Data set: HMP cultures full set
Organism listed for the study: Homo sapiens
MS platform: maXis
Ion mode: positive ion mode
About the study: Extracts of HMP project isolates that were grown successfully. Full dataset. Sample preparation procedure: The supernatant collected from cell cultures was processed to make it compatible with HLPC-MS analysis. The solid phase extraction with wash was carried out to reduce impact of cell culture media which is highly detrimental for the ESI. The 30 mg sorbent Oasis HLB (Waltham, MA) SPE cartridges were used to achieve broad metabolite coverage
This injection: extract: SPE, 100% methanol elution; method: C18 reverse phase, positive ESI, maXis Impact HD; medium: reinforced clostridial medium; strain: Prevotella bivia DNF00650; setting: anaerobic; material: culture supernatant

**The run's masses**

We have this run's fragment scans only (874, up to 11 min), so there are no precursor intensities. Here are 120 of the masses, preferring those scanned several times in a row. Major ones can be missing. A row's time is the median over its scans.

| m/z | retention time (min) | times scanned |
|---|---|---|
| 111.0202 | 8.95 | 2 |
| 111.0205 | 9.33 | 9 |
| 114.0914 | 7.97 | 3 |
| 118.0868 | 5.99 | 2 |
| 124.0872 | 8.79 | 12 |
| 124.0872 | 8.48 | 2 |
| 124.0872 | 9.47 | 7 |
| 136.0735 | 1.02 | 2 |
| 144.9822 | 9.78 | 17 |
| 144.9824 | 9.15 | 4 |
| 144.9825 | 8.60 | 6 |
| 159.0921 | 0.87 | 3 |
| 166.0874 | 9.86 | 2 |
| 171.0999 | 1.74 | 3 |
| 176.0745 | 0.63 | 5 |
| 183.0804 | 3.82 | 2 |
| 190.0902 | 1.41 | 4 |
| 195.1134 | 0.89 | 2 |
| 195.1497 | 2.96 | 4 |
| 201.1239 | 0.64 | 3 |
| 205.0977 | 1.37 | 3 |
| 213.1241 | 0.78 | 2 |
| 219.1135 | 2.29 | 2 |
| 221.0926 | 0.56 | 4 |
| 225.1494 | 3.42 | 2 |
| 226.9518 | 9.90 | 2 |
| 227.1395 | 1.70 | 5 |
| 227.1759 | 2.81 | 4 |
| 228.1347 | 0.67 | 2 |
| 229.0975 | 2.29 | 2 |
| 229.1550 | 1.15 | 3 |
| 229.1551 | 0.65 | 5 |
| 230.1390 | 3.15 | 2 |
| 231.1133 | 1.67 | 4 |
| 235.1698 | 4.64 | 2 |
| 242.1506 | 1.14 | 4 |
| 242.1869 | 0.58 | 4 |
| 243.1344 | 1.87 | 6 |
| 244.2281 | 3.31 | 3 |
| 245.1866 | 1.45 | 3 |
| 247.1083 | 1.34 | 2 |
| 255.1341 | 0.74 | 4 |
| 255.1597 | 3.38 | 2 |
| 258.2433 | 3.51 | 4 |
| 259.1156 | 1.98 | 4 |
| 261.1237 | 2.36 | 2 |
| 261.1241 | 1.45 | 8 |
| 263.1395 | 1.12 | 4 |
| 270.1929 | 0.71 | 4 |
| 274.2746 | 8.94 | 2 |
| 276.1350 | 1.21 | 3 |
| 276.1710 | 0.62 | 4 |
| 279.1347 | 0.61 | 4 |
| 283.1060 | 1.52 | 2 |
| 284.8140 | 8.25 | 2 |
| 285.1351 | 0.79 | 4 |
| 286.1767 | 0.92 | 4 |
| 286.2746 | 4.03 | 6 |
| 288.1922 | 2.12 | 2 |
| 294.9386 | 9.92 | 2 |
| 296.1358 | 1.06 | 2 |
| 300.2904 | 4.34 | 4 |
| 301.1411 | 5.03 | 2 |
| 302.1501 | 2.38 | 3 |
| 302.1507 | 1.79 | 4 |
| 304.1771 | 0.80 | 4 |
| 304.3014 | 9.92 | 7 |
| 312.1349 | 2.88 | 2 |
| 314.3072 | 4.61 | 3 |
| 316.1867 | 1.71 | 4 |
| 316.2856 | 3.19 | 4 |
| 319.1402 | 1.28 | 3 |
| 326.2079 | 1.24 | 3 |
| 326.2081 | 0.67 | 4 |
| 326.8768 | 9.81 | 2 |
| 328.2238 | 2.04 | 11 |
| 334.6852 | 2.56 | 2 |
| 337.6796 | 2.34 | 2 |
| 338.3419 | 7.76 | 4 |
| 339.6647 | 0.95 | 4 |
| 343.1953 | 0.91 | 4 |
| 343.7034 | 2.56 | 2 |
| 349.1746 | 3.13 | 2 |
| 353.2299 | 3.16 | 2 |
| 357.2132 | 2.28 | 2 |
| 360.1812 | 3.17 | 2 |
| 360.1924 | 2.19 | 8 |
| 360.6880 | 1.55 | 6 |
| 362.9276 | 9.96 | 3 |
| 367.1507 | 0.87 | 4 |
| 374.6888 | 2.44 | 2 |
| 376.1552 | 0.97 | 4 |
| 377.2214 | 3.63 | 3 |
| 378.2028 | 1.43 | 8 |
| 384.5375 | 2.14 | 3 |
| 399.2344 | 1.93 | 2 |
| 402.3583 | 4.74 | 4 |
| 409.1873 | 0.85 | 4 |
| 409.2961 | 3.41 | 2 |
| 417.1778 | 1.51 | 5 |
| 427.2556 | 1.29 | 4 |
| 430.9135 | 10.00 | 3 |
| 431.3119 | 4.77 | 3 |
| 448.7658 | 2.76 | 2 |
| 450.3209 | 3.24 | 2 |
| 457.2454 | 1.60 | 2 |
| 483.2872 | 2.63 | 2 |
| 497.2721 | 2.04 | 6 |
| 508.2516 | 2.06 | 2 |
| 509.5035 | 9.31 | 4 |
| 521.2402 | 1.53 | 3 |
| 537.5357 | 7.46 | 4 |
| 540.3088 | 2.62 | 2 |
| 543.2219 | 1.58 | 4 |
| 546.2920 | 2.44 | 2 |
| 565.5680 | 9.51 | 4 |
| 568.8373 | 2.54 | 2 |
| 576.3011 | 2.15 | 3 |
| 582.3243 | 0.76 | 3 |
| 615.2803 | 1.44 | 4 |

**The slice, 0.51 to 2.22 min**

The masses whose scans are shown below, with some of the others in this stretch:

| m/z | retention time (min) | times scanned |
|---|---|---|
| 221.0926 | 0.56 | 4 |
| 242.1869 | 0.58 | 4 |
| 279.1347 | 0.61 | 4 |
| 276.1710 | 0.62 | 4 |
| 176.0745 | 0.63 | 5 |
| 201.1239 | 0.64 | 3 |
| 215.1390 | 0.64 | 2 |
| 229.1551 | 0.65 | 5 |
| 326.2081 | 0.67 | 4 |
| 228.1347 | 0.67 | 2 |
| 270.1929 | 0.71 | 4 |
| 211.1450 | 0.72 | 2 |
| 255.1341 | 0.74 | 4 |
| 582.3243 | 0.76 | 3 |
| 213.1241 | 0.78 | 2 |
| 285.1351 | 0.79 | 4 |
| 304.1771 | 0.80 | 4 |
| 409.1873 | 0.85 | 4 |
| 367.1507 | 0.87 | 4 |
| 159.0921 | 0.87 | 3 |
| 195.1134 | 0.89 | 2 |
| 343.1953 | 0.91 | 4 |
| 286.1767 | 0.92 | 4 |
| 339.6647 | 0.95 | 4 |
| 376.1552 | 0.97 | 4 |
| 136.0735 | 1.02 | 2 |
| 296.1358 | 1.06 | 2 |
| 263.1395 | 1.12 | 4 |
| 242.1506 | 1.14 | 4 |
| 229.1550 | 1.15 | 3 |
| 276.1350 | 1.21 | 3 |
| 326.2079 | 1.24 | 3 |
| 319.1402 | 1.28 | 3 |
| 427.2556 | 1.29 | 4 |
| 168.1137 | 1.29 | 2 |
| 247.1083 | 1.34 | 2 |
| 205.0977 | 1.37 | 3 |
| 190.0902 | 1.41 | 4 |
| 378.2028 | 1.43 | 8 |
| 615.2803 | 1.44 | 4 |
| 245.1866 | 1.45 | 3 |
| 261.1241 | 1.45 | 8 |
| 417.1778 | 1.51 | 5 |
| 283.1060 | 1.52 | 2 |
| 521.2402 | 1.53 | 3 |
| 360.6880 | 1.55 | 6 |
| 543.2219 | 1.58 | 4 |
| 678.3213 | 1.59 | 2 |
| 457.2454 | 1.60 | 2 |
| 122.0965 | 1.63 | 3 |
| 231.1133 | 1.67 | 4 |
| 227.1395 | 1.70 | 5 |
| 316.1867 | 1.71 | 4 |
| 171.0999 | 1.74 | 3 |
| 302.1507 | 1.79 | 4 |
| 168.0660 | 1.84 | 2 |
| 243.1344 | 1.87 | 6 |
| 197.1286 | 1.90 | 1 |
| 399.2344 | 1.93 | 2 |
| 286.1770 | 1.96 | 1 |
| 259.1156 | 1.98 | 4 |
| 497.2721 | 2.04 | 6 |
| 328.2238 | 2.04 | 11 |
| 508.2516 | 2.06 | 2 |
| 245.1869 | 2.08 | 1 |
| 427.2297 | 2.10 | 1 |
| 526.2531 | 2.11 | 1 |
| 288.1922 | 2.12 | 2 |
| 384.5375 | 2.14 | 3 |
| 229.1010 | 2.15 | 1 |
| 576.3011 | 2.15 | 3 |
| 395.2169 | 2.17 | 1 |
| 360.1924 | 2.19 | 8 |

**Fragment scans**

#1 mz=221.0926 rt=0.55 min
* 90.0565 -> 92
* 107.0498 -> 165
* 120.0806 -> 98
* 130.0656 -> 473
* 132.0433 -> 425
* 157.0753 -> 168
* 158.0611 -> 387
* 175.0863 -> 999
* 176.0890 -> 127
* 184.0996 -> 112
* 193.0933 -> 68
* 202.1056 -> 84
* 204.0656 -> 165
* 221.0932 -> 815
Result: [M+H]+ of C11H12N2O3; best candidate, uncertain: Oxindolylalanine, NC(CC1C(=O)Nc2ccccc21)C(=O)O.
Candidates for C11H12N2O3 [M+H]+, with the chance of each: Oxindolylalanine, NC(CC1C(=O)Nc2ccccc21)C(=O)O 50%; 2-(3-amino-2-oxo-3,4-dihydro-1H-quinolin-4-yl)acetic acid, NC1C(=O)Nc2ccccc2C1CC(=O)O 4%; none of these 46%
Assigned peaks: 107.0498: C7H7O+; 120.0806: C8H10N+; 130.0656: C9H8N+ loss of C2H5NO3; 132.0433: C8H6NO+ loss of C3H7NO2; 157.0753: C10H9N2+ loss of CH2O2 + H2O; 175.0863: C10H11N2O+ loss of CH2O2; 204.0656: C11H10NO3+ loss of NH3; 221.0932: C11H13N2O3+ precursor

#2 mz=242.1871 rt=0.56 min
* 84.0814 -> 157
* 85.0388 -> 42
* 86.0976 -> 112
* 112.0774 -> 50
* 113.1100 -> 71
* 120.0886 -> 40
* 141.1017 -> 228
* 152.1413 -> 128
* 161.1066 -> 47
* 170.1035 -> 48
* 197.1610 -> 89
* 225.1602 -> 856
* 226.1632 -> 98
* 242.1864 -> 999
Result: C12H24N3O2+; most likely C12H23N3O2 as [M+H]+. No structure assigned.
Candidates for C12H23N3O2 [M+H]+, with the chance of each: 3-(4-aminobutyl)-6-(2-methylpropyl)piperazine-2,5-dione, CC(C)CC1NC(=O)C(CCCCN)NC1=O 40%; 3-(4-aminobutyl)-6-[(2S)-butan-2-yl]piperazine-2,5-dione, CCC(C)C1NC(=O)C(CCCCN)NC1=O (in silico) 10%; none of these 50%
Assigned peaks: 84.0814: C5H10N+; 85.0388: C3H5N2O+; 141.1017: C7H13N2O+; 161.1066: C10H13N2+; 225.1602: C12H21N2O2+ loss of NH3; 242.1864: C12H24N3O2+ precursor

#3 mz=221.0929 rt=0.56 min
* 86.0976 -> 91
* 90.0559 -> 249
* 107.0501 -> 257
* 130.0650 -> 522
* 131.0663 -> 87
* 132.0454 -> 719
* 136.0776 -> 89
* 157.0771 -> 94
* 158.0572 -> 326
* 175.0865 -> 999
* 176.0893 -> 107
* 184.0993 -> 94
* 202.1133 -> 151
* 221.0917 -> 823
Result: C11H13N2O3+; most likely C11H12N2O3 as [M+H]+. No structure assigned. This scan alone may not settle the call.
Candidates for C11H12N2O3 [M+H]+, with the chance of each: Oxindolylalanine, NC(CC1C(=O)Nc2ccccc21)C(=O)O 37%; O=C(O)C1CC2=C3C=CC=CC3NOC2N1 7%; 2-amino-3-(5-hydroxy-3H-indol-3-yl)propanoic acid, NC(CC1C=Nc2ccc(O)cc21)C(=O)O 7%; none of these 49%
Assigned peaks: 90.0559: C3H8NO2+; 130.0650: C9H8N+ loss of C2H5NO3; 175.0865: C10H11N2O+ loss of CH2O2; 221.0917: C11H13N2O3+ precursor

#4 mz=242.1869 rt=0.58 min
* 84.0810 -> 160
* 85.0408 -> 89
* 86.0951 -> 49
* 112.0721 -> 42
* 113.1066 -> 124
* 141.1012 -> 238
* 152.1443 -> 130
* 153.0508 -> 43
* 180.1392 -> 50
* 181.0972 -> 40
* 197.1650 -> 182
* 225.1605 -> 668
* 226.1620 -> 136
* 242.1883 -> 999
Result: Mass differences fit NH3 to 225.1605, CH3NO to 197.1650. Candidate ion formulas, none certain: C12H24N3O2+, score 0.97. Top candidate: [M+H]+ of C12H23N3O2. If C12H24N3O2+: fragments: 225.1605 C12H21N2O2+, 197.1650 C11H21N2O+, 141.1012 C7H13N2O+, 113.1066 C6H13N2+, 86.0951 C5H12N+, 84.0810 C5H10N+. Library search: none.

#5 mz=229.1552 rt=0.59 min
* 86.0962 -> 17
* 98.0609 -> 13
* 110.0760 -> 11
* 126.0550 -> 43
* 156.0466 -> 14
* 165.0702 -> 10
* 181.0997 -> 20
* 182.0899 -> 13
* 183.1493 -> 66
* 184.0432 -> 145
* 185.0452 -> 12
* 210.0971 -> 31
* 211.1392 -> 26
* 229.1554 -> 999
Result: Ion formula C11H21N2O3+; adduct and structure open. This scan alone may not settle the call.

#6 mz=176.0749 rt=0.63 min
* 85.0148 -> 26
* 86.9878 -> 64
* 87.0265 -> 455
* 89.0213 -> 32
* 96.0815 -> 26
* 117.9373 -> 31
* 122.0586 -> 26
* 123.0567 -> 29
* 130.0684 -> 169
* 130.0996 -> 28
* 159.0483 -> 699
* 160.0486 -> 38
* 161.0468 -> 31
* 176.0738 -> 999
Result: Ion formula C7H14NO2S+; adduct and structure open. This scan alone may not settle the call.

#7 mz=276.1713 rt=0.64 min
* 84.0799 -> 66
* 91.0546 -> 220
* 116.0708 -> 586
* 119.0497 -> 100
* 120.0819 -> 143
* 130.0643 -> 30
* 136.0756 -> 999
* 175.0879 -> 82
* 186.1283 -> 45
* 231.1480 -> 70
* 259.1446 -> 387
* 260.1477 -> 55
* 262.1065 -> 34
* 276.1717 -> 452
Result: C15H22N3O2+; most likely C15H21N3O2 as [M+H]+. No structure assigned. Class: Carboxylic acids and derivatives.
Candidates for C15H21N3O2 [M+H]+, with the chance of each: 3-(4-aminobutyl)-6-benzylpiperazine-2,5-dione, NCCCCC1NC(=O)C(Cc2ccccc2)NC1=O 22%; CC(C)C1(C)N=C(C(N)Cc2ccc(O)cc2)NC1=O 6%; none of these 72%
Assigned peaks: 84.0799: C5H10N+; 91.0546: C7H7+; 116.0708: C5H10NO2+; 119.0497: C8H7O+; 136.0756: C8H10NO+; 186.1283: C13H16N+ loss of C2H6N2O2; 231.1480: C14H19N2O+ loss of CH3NO; 259.1446: C15H19N2O2+ loss of NH3; 276.1717: C15H22N3O2+ precursor

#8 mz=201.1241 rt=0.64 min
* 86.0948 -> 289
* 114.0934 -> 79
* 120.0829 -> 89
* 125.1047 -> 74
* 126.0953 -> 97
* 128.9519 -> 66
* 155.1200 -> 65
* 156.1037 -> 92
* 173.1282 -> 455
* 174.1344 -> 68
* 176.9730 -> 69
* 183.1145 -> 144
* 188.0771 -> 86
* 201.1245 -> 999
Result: C9H17N2O3+; most likely C9H16N2O3 as [M+H]+. No structure assigned.

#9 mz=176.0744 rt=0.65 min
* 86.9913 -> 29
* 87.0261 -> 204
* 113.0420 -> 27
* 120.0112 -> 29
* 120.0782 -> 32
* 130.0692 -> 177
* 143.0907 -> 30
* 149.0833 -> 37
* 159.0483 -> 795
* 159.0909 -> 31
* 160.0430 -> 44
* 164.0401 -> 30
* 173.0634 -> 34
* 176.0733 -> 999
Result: Ion formula C7H14NO2S+; adduct and structure open. This scan alone may not settle the call.

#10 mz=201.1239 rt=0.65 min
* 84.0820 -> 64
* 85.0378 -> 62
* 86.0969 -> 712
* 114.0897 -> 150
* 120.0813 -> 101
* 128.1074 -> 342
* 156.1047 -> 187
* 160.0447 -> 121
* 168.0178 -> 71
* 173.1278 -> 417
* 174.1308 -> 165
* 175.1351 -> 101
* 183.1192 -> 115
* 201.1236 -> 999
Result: Best ion formula, uncertain: C9H17N2O3+. Class: Carboxylic acids and derivatives.
Candidates for C9H16N2O3 [M+H]+, with the chance of each: CC(C)CC1N=C(O)C(CO)N=C1O 38%; none of these 62%
Assigned peaks: 86.0969: C5H12N+; 120.0813: C8H10N+; 128.1074: C7H14NO+ loss of C2H3NO2; 173.1278: C8H17N2O2+ loss of CO; 201.1236: C9H17N2O3+ precursor

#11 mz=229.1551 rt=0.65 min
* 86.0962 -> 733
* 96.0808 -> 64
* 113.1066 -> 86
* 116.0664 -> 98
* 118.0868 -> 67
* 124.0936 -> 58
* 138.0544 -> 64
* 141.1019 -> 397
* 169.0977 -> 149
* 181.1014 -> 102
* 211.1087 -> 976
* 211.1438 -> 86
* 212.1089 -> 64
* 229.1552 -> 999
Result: C11H21N2O3+; most likely C11H20N2O3 as [M+H]+. No structure assigned.
Assigned peaks: 86.0962: C5H12N+; 96.0808: C6H10N+; 113.1066: C6H13N2+; 118.0868: C5H12NO2+; 141.1019: C7H13N2O+ loss of C4H8O2; 169.0977: C8H13N2O2+ loss of C3H8O; 211.1438: C11H19N2O2+ loss of H2O; 229.1552: C11H21N2O3+ precursor

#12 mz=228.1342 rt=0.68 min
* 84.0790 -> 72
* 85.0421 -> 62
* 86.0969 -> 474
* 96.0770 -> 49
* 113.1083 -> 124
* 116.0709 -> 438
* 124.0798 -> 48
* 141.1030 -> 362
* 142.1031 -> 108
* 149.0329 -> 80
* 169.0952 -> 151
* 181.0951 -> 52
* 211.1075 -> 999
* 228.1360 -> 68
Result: Ion formula C10H18N3O3+; adduct and structure open. Class: Carboxylic acids and derivatives. This scan alone may not settle the call.
Candidates for C10H17N3O3 [M+H]+, with the chance of each: CC(C)CC1NC(=O)C(CC(N)=O)NC1=O 16%; Cordycedipeptide A, CCC(C)C1NC(=O)C(CC(N)=O)NC1=O 13%; none of these 71%
Assigned peaks: 86.0969: C5H12N+; 116.0709: C5H10NO2+; 141.1030: C7H13N2O+ loss of C3H5NO2; 211.1075: C10H15N2O3+ loss of NH3; 228.1360: C10H18N3O3+ precursor

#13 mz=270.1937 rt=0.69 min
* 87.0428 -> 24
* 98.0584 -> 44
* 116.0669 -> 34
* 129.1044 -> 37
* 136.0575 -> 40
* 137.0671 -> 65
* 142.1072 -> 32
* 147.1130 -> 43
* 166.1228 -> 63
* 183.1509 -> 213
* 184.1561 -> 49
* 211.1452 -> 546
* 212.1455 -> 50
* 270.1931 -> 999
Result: Ion formula C12H24N5O2+; adduct and structure open. This scan alone may not settle the call.

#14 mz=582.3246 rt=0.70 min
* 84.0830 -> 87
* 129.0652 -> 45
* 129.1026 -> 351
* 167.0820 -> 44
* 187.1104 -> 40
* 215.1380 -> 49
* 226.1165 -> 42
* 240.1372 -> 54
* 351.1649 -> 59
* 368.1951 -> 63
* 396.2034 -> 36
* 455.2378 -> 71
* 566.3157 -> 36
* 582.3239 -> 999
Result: C26H44N7O8+; most likely C26H43N7O8 as [M+H]+. No structure assigned. This scan alone may not settle the call.
Candidates for C26H43N7O8 [M+H]+, with the chance of each: CC(C)C(NC(=O)C1CCCN1C(=O)C(CCCCN)NC(=O)C(CCC(N)=O)NC(=O)C1CCC(=O)N1)C(=O)O (in silico) 17%; none of these 83%
Assigned peaks: 129.0652: C5H9N2O2+; 129.1026: C6H13N2O+; 167.0820: C8H11N2O2+; 187.1104: C13H15O+; 215.1380: C10H19N2O3+; 240.1372: C16H18NO+; 351.1649: C16H23N4O5+; 582.3239: C26H44N7O8+ precursor

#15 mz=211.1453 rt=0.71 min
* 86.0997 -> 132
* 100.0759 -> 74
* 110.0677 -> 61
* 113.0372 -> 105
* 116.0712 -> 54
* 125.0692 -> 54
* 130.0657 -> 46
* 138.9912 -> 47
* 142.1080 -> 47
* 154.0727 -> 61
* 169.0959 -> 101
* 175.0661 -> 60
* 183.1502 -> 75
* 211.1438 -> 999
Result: Ion formula C11H19N2O2+; adduct and structure open. This scan alone may not settle the call.

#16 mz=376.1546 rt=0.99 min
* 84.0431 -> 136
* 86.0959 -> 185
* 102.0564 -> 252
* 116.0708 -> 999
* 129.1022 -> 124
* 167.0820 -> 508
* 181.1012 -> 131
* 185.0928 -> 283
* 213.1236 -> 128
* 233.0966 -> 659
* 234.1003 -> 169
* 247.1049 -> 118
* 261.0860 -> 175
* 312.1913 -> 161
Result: C15H26N3O6S+; most likely C15H25N3O6S as [M+H]+. No structure assigned. Class: Carboxylic acids and derivatives.
Candidates for C15H25N3O6S [M+H]+, with the chance of each: Glu-Met-Pro, CSCCC(NC(=O)C(N)CCC(=O)O)C(=O)N1CCCC1C(=O)O 48%; none of these 52%
Assigned peaks: 84.0431: C4H6NO+; 86.0959: C5H12N+; 116.0708: C5H10NO2+; 129.1022: C6H13N2O+; 167.0820: C8H11N2O2+; 185.0928: C8H13N2O3+; 213.1236: C10H17N2O3+; 261.0860: C13H13N2O4+; 312.1913: C15H26N3O4+ loss of O2S

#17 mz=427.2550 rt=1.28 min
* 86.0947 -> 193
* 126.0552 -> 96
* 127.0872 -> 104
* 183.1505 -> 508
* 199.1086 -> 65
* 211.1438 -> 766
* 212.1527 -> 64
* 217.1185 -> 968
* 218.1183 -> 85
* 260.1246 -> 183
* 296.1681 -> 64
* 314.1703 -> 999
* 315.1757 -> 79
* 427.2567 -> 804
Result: C20H35N4O6+; most likely C20H34N4O6 as [M+H]+. No structure assigned. Class: Polypeptides.
Candidates for C20H34N4O6 [M+H]+, with the chance of each: CC(C)CC(N)C(=O)N1CCCC1C(=O)N1CCCC1C(=O)NC(C(=O)O)C(C)O (in silico) 12%; CCC(C)C(N)C(=O)N1CCCC1C(=O)N1CCCC1C(=O)NC(C(=O)O)C(C)O (in silico) 8%; none of these 80%
Assigned peaks: 126.0552: C6H8NO2+; 127.0872: C6H11N2O+; 199.1086: C9H15N2O3+; 211.1438: C11H19N2O2+; 217.1185: C9H17N2O4+; 218.1183: C13H16NO2+; 314.1703: C14H24N3O5+; 427.2567: C20H35N4O6+ precursor

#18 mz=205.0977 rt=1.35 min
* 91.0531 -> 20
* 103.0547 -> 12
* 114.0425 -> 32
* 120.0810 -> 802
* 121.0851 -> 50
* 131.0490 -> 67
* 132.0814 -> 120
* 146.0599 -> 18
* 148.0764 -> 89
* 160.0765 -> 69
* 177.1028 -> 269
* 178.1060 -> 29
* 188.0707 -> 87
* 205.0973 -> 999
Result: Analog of Glycyl-L-phenylalanine (NCC(=O)NC(Cc1ccccc1)C(=O)O); mass difference -18.0106, -H2O. Ion formula C11H13N2O2+. The scaffold is a hypothesis.
Assigned peaks: 91.0531: C7H7+; 103.0547: C8H7+; 120.0810: C8H10N+ loss of C3H3NO2; 131.0490: C9H7O+ loss of C2H6N2O; 146.0599: C9H8NO+ loss of C2H5NO; 148.0764: C9H10NO+ loss of C2H3NO; 177.1028: C10H13N2O+ loss of CO; 188.0707: C11H10NO2+ loss of NH3; 205.0973: C11H13N2O2+ precursor

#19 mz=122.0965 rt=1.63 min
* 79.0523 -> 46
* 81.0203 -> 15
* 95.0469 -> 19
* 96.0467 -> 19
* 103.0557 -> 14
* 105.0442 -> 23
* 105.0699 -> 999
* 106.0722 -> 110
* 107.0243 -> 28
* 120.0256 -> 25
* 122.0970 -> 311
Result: Putatively Phenethylamine (C8H11N, [M+H]+): NCCc1ccccc1. Class: Benzene and substituted derivatives.
Assigned peaks: 105.0699: C8H9+ loss of NH3; 122.0970: C8H12N+ precursor

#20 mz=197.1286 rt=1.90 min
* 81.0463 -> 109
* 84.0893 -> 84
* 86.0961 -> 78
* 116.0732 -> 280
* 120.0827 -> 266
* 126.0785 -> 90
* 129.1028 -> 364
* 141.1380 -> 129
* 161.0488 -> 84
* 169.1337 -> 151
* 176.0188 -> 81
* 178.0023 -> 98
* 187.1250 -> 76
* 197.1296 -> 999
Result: Mass differences fit CO to 169.1337. Fragments with one fitting formula: 169.1337 C9H17N2O+, 141.1380 C8H17N2+, 129.1028 C6H13N2O+, 86.0961 C5H12N+. No formula scored well. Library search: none.

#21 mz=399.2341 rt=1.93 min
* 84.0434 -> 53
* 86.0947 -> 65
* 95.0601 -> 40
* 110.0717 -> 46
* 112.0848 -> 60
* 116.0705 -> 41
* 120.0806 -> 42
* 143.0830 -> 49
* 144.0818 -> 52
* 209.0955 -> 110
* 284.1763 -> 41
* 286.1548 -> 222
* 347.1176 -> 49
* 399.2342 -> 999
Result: C17H31N6O5+; most likely C17H30N6O5 as [M+H]+. No structure assigned. This scan alone may not settle the call.
Assigned peaks: 84.0434: C4H6NO+; 95.0601: C5H7N2+; 110.0717: C5H8N3+; 116.0705: C5H10NO2+; 120.0806: C8H10N+; 286.1548: C16H20N3O2+; 399.2342: C17H31N6O5+ precursor

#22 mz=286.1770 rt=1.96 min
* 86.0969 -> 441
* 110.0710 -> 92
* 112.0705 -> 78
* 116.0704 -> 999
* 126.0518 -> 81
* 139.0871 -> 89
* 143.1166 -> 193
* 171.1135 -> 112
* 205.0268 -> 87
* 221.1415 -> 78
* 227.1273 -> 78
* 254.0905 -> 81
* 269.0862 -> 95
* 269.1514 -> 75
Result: C13H24N3O4+; most likely C13H23N3O4 as [M+H]+. No structure assigned. Class: Carboxylic acids and derivatives.
Candidates for C13H23N3O4 [M+H]+, with the chance of each: CC(C)CC(N)C(=O)NCC(=O)N1CCCC1C(=O)O 19%; Ile-Gly-Pro, CCC(C)C(N)C(=O)NCC(=O)N1CCCC1C(=O)O 17%; Gly-Leu-Pro, CC(C)CC(NC(=O)CN)C(=O)N1CCCC1C(=O)O 9%; Gly-Ile-Pro, CCC(C)C(NC(=O)CN)C(=O)N1CCCC1C(=O)O 8%; Val-Ala-Pro, CC(NC(=O)C(N)C(C)C)C(=O)N1CCCC1C(=O)O 5%; none of these 42%
Assigned peaks: 86.0969: C5H12N+; 110.0710: C5H8N3+; 116.0704: C5H10NO2+; 139.0871: C7H11N2O+; 143.1166: C7H15N2O+; 171.1135: C8H15N2O2+; 227.1273: C12H19O4+ loss of CH5N3

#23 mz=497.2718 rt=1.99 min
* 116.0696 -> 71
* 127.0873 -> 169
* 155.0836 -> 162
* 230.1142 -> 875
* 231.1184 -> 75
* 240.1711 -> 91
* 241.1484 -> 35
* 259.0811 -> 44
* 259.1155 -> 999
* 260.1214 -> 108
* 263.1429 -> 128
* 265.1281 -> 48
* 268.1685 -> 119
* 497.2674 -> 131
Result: [M+H]+ of C22H36N6O7; a weak lead is CCC(C)C(NC(=O)C1CCCN1C(=O)CN)C(=O)N1CCCC1C(=O)NC(CC(N)=O)C(=O)O or something close to it. Class: Polypeptides.
Candidates for C22H36N6O7 [M+H]+, with the chance of each: CCC(C)C(NC(=O)C1CCCN1C(=O)CN)C(=O)N1CCCC1C(=O)NC(CC(N)=O)C(=O)O 23%; CCC(C)C(NC(=O)CNC(=O)C1CCCN1)C(=O)N1CCCC1C(=O)NC(CC(N)=O)C(=O)O (in silico) 4%; CC(C)CC(NC(=O)C1CCCN1C(=O)CN)C(=O)N1CCCC1C(=O)NC(CC(N)=O)C(=O)O (in silico) 3%; none of these 70%
Assigned peaks: 116.0696: C5H10NO2+; 127.0873: C6H11N2O+; 268.1685: C18H22NO+; 497.2674: C22H37N6O7+ precursor

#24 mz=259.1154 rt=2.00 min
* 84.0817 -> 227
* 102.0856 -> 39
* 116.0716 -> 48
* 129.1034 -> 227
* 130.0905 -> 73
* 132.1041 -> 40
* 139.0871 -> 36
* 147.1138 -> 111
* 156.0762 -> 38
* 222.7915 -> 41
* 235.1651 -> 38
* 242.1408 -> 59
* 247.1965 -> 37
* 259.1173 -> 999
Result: Fragments with one fitting formula: 139.0871 C7H11N2O+, 84.0817 C5H10N+. No formula scored well. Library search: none.

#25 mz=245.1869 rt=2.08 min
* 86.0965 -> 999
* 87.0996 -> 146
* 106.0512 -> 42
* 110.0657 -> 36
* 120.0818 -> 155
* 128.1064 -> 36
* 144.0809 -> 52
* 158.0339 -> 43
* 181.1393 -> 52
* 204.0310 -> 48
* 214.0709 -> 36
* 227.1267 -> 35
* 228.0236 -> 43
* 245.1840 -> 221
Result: C12H25N2O3+; most likely C12H24N2O3 as [M+H]+. No structure assigned. Class: Carboxylic acids and derivatives. This scan alone may not settle the call.
Candidates for C12H24N2O3 [M+H]+, with the chance of each: Leucylleucine, CC(C)CC(N)C(=O)NC(CC(C)C)C(=O)O 6%; H-Leu-Ile-OH, CCC(C)C(NC(=O)C(N)CC(C)C)C(=O)O 5%; none of these 89%
Assigned peaks: 86.0965: C5H12N+; 245.1840: C12H25N2O3+ precursor

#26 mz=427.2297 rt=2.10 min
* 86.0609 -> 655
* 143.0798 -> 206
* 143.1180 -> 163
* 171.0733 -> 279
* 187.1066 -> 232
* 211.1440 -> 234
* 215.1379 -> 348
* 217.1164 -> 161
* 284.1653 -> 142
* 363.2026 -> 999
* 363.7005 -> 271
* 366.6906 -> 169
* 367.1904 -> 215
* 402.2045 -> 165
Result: Fragments with one fitting formula: 86.0609 C4H8NO+. No formula scored well. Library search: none.

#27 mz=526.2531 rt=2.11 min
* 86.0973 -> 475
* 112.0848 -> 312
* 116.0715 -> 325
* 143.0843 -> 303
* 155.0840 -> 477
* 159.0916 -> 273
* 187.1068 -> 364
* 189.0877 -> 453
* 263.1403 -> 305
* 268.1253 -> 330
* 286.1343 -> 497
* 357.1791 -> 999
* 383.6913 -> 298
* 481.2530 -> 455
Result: Fragments with one fitting formula: 116.0715 C5H10NO2+, 86.0973 C5H12N+. No formula scored well. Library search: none.

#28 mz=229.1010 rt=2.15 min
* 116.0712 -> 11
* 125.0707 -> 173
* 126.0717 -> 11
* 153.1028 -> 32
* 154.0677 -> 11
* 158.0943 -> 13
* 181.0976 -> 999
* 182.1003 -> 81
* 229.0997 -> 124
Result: [M+H]+ of C10H16N2O2S; a weak lead is cyclo(methionylpropyl), CSCCC1NC(=O)C2CCCN2C1=O or something close to it.
Assigned peaks: 125.0707: C6H9N2O+; 181.0976: C9H13N2O2+ loss of CH4S; 229.0997: C10H17N2O2S+ precursor

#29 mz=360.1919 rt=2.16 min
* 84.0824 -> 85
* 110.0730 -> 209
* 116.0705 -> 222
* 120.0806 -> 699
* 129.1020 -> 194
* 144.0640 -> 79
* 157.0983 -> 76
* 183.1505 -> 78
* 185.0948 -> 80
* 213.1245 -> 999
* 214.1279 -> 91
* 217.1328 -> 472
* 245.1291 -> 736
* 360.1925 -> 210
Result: Likely Phe-Pro-Pro, NC(Cc1ccccc1)C(=O)N1CCCC1C(=O)N1CCCC1C(=O)O or a close isomer (C19H25N3O4, [M+H]+). Class: Polypeptides.
Assigned peaks: 116.0705: C5H10NO2+; 120.0806: C8H10N+; 129.1020: C6H13N2O+; 144.0640: C6H10NO3+; 185.0948: C13H13O+; 213.1245: C13H15N3+•; 217.1328: C13H17N2O+; 245.1291: C14H17N2O2+; 360.1925: C19H26N3O4+ precursor

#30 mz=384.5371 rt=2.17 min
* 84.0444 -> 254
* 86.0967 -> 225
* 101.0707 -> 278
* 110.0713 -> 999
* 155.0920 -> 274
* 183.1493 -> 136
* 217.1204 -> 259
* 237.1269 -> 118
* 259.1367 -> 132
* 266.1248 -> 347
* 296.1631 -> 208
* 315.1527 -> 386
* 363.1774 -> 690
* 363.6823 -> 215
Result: Fragments with one fitting formula: 101.0707 C4H9N2O+, 86.0967 C5H12N+, 84.0444 C4H6NO+. No formula scored well. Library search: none.

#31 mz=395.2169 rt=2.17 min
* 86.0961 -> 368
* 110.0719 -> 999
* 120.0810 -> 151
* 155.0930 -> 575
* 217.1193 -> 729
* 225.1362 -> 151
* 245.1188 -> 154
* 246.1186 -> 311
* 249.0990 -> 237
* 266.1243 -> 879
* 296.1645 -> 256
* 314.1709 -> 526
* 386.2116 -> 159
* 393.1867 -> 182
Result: Fragments with one fitting formula: 120.0810 C8H10N+, 86.0961 C5H12N+. No formula scored well. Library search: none.

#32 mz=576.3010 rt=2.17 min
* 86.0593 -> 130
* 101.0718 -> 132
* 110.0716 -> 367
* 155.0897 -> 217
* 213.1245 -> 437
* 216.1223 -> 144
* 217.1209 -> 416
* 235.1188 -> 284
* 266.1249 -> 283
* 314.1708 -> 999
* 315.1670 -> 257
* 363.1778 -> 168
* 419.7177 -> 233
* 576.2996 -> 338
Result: Best ion formula, uncertain: C28H42N5O8+. This scan alone may not settle the call.
Assigned peaks: 86.0593: C4H8NO+; 101.0718: C4H9N2O+; 110.0716: C5H8N3+; 213.1245: C13H15N3+•; 217.1209: C14H17O2+; 235.1188: C11H15N4O2+; 266.1249: C11H16N5O3+; 314.1708: C14H24N3O5+; 576.2996: C28H42N5O8+ precursor

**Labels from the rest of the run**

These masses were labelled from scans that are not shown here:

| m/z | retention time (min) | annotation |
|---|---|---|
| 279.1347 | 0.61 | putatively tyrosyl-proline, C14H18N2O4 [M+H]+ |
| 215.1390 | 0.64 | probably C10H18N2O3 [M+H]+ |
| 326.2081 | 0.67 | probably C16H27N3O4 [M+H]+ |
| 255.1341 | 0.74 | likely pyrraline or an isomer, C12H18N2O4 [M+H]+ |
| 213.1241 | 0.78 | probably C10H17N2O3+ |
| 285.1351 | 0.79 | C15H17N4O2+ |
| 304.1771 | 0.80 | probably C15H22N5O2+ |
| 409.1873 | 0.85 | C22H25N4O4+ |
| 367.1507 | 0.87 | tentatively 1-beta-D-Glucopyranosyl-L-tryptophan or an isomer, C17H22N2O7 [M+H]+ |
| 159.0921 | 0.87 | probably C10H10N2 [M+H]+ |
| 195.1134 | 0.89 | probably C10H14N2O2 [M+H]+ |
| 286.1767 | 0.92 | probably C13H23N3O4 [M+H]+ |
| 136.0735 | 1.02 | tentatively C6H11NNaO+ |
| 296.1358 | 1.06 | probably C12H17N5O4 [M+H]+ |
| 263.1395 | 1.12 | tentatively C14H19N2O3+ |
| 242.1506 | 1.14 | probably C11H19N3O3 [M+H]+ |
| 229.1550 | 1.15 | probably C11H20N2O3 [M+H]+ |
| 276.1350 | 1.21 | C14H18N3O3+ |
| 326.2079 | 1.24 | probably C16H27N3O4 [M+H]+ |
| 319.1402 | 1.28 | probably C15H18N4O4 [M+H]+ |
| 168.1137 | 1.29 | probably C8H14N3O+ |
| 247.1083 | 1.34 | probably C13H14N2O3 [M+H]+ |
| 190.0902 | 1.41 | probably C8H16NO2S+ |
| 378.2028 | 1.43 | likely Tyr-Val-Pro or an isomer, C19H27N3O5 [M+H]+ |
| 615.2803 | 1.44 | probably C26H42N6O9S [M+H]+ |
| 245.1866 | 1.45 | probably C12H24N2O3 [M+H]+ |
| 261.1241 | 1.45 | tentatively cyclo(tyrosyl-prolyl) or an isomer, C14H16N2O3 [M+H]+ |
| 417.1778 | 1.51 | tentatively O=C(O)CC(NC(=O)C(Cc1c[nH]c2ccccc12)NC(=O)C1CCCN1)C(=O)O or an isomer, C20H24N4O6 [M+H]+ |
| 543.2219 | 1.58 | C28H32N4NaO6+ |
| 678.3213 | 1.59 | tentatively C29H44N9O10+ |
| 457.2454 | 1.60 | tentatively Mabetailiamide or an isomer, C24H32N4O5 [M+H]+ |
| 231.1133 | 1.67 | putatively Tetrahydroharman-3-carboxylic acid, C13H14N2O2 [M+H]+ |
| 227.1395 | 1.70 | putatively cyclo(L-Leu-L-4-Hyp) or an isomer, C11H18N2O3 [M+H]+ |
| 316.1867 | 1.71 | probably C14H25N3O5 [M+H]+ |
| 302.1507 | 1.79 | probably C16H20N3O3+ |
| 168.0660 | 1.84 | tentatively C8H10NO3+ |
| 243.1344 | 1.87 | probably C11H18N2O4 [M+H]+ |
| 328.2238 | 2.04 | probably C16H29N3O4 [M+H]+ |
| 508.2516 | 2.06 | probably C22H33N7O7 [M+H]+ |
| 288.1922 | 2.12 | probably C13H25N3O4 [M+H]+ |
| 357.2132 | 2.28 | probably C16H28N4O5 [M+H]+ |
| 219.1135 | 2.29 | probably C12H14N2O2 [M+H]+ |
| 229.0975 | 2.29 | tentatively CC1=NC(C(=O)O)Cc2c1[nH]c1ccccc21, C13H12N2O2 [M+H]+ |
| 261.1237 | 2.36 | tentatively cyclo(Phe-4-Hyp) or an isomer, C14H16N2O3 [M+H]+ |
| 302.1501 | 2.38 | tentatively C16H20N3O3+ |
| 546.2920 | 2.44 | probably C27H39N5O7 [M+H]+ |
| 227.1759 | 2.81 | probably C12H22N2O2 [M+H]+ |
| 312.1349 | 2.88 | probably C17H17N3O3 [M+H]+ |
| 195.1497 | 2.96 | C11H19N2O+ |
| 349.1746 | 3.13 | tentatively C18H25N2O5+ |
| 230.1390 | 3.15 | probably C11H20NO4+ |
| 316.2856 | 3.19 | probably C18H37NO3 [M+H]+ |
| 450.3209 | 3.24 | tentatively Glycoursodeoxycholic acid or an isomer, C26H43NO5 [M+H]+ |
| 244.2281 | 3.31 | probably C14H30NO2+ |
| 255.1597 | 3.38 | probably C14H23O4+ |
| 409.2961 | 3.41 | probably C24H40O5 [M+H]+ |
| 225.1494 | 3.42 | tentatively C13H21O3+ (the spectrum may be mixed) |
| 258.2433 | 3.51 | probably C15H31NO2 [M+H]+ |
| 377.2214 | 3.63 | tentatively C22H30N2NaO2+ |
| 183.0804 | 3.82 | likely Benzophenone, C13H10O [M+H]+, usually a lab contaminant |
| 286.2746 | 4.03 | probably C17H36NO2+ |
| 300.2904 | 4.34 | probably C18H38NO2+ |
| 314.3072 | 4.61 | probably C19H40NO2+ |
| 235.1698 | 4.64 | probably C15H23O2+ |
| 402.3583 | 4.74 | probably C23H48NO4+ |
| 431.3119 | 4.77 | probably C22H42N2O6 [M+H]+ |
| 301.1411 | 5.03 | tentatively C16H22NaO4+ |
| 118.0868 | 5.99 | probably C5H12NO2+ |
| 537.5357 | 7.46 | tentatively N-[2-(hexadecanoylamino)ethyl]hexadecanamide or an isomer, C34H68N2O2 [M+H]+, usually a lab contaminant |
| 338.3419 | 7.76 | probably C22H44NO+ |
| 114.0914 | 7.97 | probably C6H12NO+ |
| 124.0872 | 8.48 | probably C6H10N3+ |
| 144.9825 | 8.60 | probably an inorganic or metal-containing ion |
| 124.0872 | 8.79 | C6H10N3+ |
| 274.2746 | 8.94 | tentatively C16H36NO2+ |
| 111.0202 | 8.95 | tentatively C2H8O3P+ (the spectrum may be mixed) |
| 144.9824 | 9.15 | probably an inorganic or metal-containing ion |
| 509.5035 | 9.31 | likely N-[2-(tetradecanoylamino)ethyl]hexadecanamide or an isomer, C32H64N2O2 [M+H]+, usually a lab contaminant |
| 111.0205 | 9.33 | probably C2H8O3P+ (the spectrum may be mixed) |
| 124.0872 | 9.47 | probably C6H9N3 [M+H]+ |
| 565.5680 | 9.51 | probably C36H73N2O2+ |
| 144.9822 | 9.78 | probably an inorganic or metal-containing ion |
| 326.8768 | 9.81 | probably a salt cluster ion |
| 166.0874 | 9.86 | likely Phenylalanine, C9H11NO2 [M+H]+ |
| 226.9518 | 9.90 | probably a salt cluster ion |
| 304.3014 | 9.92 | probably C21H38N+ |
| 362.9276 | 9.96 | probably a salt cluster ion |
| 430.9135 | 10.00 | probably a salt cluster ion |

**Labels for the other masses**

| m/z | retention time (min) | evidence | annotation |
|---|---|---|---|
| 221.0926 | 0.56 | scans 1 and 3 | tentatively Oxindolylalanine, C11H12N2O3 [M+H]+ |
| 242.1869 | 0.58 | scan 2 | probably C12H23N3O2 [M+H]+ |
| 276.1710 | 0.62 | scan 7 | probably C15H21N3O2 [M+H]+ |
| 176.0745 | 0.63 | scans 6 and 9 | probably C7H14NO2S+ |
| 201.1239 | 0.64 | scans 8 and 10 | probably C9H16N2O3 [M+H]+ |
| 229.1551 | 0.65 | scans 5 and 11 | probably C11H20N2O3 [M+H]+ |
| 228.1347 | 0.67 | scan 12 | probably C10H18N3O3+ |
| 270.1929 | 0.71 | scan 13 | probably C12H24N5O2+ |
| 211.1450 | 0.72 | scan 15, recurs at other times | probably C11H19N2O2+ (perhaps background, or a peak's tail) |
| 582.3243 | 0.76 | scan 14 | probably C26H43N7O8 [M+H]+ |
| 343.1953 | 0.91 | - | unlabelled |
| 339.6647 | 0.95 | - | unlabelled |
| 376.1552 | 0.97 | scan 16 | probably C15H25N3O6S [M+H]+ |
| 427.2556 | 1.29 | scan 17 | probably C20H34N4O6 [M+H]+ |
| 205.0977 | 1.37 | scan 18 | C11H13N2O2+ |
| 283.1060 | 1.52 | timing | probably [M+Na]+ of the molecule that gives 261.1241 (tentatively cyclo(tyrosyl-prolyl) or an isomer) |
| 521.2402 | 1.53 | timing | probably [2M+H]+ of the molecule that gives 261.1241 (tentatively cyclo(tyrosyl-prolyl) or an isomer) |
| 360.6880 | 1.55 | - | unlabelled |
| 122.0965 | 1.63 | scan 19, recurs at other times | putatively Phenethylamine, C8H11N [M+H]+ (perhaps background, or a peak's tail) |
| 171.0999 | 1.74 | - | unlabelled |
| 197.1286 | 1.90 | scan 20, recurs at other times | unlabelled (perhaps background, or a peak's tail) |
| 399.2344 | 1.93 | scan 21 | probably C17H30N6O5 [M+H]+ |
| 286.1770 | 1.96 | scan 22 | probably C13H23N3O4 [M+H]+ |
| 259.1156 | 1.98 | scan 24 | unlabelled |
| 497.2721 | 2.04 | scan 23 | tentatively CCC(C)C(NC(=O)C1CCCN1C(=O)CN)C(=O)N1CCCC1C(=O)NC(CC(N)=O)C(=O)O or an isomer, C22H36N6O7 [M+H]+ |
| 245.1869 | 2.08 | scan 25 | probably C12H24N2O3 [M+H]+ |
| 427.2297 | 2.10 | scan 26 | unlabelled |
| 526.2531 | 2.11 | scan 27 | unlabelled |
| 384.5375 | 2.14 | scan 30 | unlabelled |
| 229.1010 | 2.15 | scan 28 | tentatively cyclo(methionylpropyl) or an isomer, C10H16N2O2S [M+H]+ |
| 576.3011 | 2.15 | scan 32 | tentatively C28H42N5O8+ |
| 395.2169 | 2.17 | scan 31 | unlabelled |
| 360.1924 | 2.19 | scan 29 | likely Phe-Pro-Pro or an isomer, C19H25N3O4 [M+H]+ |
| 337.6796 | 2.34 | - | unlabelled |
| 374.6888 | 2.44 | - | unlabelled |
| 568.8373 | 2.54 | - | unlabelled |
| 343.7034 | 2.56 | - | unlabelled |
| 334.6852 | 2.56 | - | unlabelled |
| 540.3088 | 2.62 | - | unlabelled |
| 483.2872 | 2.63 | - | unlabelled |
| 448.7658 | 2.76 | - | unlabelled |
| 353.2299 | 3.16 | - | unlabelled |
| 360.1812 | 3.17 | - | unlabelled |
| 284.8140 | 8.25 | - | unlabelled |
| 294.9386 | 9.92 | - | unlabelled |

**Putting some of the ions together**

- At 1.45 min, 3 masses probably come from one molecule, tentatively cyclo(tyrosyl-prolyl) or an isomer (C14H16N2O3): 261.1241 [M+H]+, 283.1060 [M+Na]+ and 521.2402 [2M+H]+.